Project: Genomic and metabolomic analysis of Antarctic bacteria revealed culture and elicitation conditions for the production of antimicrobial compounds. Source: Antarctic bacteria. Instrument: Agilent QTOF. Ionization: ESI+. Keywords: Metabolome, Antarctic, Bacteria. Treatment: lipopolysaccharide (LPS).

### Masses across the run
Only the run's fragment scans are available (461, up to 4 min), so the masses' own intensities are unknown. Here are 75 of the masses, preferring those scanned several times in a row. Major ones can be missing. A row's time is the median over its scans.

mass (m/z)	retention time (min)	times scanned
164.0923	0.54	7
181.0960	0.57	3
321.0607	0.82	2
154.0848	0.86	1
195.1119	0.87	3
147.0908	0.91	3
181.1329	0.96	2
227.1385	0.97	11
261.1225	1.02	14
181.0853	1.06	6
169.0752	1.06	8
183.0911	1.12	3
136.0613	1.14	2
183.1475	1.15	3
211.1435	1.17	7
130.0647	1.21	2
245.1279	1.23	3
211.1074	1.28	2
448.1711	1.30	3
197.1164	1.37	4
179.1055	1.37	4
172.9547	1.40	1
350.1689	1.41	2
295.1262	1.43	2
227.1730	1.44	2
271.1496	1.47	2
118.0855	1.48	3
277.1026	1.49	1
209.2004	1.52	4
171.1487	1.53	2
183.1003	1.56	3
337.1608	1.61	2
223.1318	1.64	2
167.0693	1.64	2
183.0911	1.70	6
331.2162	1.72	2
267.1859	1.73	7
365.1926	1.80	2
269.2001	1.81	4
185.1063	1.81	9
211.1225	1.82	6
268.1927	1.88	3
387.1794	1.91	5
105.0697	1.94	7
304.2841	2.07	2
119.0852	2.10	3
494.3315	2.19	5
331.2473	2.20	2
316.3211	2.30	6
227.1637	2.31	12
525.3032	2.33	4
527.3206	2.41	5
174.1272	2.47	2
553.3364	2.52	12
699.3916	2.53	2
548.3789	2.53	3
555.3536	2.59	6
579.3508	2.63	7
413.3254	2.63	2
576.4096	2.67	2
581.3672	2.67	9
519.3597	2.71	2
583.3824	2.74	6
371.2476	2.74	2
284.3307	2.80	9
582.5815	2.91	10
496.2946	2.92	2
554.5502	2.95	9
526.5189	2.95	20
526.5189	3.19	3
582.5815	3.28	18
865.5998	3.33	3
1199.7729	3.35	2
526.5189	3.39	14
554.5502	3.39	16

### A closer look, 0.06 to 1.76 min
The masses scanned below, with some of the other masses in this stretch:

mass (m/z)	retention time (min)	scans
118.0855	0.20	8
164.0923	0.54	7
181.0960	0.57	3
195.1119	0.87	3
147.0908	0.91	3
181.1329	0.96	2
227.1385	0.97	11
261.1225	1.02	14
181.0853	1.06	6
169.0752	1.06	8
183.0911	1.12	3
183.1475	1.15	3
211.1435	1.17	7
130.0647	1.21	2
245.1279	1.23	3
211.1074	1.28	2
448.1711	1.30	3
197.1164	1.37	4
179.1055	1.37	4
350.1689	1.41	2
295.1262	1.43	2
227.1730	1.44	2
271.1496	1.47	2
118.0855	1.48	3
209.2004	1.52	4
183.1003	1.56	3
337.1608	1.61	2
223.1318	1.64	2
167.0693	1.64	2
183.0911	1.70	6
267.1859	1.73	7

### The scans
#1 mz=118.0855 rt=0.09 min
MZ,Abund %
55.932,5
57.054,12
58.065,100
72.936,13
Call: The ion is C5H12NO2+.
Annotated peaks: 58.065 C3H8N+

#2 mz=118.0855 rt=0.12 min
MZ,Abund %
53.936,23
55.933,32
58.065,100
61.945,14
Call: The ion is C5H12NO2+.
Annotated peaks: 58.065 C3H8N+

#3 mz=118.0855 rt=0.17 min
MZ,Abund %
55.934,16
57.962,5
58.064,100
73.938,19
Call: The ion is C5H12NO2+.
Annotated peaks: 58.064 C3H8N+

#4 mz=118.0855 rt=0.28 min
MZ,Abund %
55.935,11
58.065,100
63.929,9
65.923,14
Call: The ion is C5H12NO2+.
Annotated peaks: 58.065 C3H8N+

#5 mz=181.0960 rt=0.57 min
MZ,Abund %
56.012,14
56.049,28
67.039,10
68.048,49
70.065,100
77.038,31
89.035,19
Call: The ion is C9H13N2O2+.
Annotated peaks: 56.012 C2H2NO+; 56.049 C3H6N+; 70.065 C4H8N+; 77.038 C6H5+; 89.035 C2H5N2O2+

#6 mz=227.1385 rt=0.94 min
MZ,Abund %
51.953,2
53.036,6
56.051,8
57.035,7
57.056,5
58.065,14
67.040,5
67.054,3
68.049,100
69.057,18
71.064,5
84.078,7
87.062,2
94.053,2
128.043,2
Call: Ion C11H19N2O3+, likely [M+H]+ of C11H18N2O3; structure open.
Annotated peaks: 57.035 C3H5O+; 58.065 C3H8N+; 68.049 C4H6N+
Chance of each structure for C11H18N2O3 [M+H]+: CC(C)CC1NC(=O)C2C(O)CCN2C1=O, p=10%; cyclo(L-Leu-L-4-Hyp), CC(C)CC1NC(=O)C2CC(O)CN2C1=O, p=9%; CCC(C)C1NC(=O)C2C(O)CCN2C1=O, p=6%; CCC(C)C1NC(=O)C2CC(O)CN2C1=O, p=4%; something else, p=71%

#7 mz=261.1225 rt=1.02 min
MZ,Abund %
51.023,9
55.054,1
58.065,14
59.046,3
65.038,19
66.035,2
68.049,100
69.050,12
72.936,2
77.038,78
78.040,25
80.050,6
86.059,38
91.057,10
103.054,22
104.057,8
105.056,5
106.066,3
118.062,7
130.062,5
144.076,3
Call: Ion C14H17N2O3+, likely [M+H]+ of C14H16N2O3; structure open. Class: Carboxylic acids and derivatives.
Annotated peaks: 51.023 C4H3+; 58.065 C3H8N+; 65.038 C5H5+; 68.049 C4H6N+; 77.038 C6H5+; 80.050 C5H6N+; 86.059 C4H8NO+; 103.054 C8H7+
Chance of each structure for C14H16N2O3 [M+H]+: cyclo(Phe-4-Hyp), O=C1C(Cc2ccccc2)N=C(O)C2CC(O)CN12, p=34%; cyclo(-L-Phe-D-6-Hyp), O=C1C(Cc2ccccc2)N=C(O)C2(O)CCCN12, p=7%; CC12CCC(=O)N1C(Cc1ccccc1)C(=O)N2O, p=6%; O=C1NC(Cc2ccccc2)C(=O)N2CCC(O)C12, p=5%; something else, p=48%

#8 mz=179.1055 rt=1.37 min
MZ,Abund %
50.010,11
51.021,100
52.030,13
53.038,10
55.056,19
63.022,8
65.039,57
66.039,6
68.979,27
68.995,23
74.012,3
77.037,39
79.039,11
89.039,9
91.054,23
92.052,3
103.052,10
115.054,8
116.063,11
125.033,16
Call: The ion is C11H15O2+.
Annotated peaks: 51.021 C4H3+; 53.038 C4H5+; 55.056 C4H7+; 63.022 C5H3+; 65.039 C5H5+; 68.995 C3HO2+; 77.037 C6H5+; 89.039 C7H5+; 91.054 C7H7+; 115.054 C9H7+

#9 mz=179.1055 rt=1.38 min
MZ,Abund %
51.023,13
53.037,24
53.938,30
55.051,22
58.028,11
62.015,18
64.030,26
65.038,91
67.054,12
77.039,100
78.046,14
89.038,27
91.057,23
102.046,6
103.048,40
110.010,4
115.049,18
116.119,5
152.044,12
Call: Ion C11H15O2+, likely [M+H]+ of C11H14O2; structure open.
Annotated peaks: 51.023 C4H3+; 53.037 C4H5+; 65.038 C5H5+; 67.054 C5H7+; 77.039 C6H5+; 89.038 C7H5+

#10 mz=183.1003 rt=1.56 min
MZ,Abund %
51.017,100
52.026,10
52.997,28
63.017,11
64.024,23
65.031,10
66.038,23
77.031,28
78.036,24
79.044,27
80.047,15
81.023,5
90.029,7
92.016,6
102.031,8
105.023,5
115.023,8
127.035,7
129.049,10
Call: The ion is C10H15O3+. This scan alone may not settle the call. Some main peaks are unassigned, so the spectrum may be mixed.

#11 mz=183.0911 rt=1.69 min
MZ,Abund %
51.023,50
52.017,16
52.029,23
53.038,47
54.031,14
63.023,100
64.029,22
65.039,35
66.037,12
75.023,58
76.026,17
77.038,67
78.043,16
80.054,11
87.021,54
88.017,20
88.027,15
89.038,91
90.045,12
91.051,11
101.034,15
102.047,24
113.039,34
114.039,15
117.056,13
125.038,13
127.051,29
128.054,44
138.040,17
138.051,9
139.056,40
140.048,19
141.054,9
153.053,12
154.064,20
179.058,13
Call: Ion C12H11N2+, likely [M+H]+ of C12H10N2; structure open.
Annotated peaks: 51.023 C4H3+; 52.017 C3H2N+; 53.038 C4H5+; 63.023 C5H3+; 65.039 C5H5+; 77.038 C6H5+; 89.038 C7H5+; 113.039 C9H5+; 140.048 C10H6N+; 154.064 C11H8N+
Chance of each structure for C12H10N2 [M+H]+: 5,10-dihydrophenazine, c1ccc2c(c1)Nc1ccccc1N2, p=7%; 9H-carbazol-3-amine, Nc1ccc2[nH]c3ccccc3c2c1, p=5%; something else, p=88%

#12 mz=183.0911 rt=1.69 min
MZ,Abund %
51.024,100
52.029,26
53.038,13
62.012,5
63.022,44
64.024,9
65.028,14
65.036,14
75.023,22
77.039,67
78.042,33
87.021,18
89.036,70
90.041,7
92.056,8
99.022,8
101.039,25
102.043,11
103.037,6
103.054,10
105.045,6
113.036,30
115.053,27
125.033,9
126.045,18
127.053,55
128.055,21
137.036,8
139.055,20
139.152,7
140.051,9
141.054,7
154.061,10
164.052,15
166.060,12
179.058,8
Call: Ion C12H11N2+, likely [M+H]+ of C12H10N2; structure open.
Annotated peaks: 51.024 C4H3+; 53.038 C4H5+; 63.022 C5H3+; 77.039 C6H5+; 101.039 C8H5+; 103.054 C8H7+; 105.045 C6H5N2+; 115.053 C9H7+; 127.053 C10H7+; 139.055 C11H7+
Chance of each structure for C12H10N2 [M+H]+: 5,10-dihydrophenazine, c1ccc2c(c1)Nc1ccccc1N2, p=7%; 9H-carbazol-3-amine, Nc1ccc2[nH]c3ccccc3c2c1, p=5%; something else, p=88%

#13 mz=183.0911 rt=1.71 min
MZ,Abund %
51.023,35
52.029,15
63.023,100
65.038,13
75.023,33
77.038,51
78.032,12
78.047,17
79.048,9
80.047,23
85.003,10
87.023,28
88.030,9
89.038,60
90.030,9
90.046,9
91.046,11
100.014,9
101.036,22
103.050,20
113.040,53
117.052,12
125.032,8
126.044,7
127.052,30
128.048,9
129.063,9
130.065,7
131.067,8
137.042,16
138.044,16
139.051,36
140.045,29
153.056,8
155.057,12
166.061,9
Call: Ion C12H11N2+, likely [M+H]+ of C12H10N2; structure open.
Annotated peaks: 51.023 C4H3+; 63.023 C5H3+; 65.038 C5H5+; 77.038 C6H5+; 89.038 C7H5+; 113.040 C9H5+; 127.052 C10H7+; 128.048 C9H6N+; 130.065 C9H8N+

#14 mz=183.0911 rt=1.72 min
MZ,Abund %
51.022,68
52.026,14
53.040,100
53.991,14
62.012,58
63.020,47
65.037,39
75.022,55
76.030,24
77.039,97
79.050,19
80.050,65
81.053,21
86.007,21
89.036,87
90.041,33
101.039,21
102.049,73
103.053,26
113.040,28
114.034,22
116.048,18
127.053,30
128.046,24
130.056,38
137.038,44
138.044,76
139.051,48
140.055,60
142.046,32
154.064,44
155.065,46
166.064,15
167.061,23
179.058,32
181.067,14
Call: The ion is C12H11N2+. This scan alone may not settle the call. Some main peaks are unassigned, so the spectrum may be mixed.

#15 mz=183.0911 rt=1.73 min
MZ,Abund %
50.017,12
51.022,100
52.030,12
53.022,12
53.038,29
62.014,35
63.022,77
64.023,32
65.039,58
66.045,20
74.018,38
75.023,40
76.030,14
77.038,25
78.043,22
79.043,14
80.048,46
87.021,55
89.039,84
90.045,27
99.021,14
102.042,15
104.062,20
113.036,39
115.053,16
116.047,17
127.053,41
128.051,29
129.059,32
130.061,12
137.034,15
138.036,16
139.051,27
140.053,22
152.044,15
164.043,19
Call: Ion C12H11N2+, likely [M+H]+ of C12H10N2; structure open.
Annotated peaks: 51.022 C4H3+; 53.038 C4H5+; 63.022 C5H3+; 65.039 C5H5+; 77.038 C6H5+; 80.048 C5H6N+; 89.039 C7H5+; 115.053 C9H7+; 127.053 C10H7+
Chance of each structure for C12H10N2 [M+H]+: 5,10-dihydrophenazine, c1ccc2c(c1)Nc1ccccc1N2, p=7%; 9H-carbazol-3-amine, Nc1ccc2[nH]c3ccccc3c2c1, p=5%; something else, p=88%

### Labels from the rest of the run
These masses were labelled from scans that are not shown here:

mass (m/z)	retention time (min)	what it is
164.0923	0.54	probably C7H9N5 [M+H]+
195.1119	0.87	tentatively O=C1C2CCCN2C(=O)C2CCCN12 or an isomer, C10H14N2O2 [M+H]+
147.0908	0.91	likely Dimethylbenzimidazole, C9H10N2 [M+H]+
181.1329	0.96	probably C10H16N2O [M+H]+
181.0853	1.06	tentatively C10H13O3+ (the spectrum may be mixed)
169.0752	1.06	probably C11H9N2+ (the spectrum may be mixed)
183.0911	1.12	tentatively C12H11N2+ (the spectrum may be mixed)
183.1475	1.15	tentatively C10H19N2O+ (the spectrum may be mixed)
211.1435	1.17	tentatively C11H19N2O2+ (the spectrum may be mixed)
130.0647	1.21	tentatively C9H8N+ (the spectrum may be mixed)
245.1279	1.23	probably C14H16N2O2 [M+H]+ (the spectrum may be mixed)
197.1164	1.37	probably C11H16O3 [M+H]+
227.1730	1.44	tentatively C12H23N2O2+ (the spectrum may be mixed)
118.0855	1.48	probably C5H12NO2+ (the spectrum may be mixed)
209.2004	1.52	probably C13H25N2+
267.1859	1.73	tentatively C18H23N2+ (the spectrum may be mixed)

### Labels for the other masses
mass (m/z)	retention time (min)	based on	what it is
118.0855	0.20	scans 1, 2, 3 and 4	C5H12NO2+
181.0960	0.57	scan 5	C9H13N2O2+
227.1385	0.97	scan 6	probably C11H18N2O3 [M+H]+
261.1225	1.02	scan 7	probably C14H16N2O3 [M+H]+
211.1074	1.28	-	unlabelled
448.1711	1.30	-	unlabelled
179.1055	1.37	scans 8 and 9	probably C11H14O2 [M+H]+
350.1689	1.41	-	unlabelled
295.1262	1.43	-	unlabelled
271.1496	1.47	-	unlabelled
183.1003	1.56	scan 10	probably C10H15O3+ (the spectrum may be mixed)
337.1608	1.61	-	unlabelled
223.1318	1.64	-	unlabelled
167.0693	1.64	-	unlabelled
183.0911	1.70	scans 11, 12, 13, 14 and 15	probably C12H10N2 [M+H]+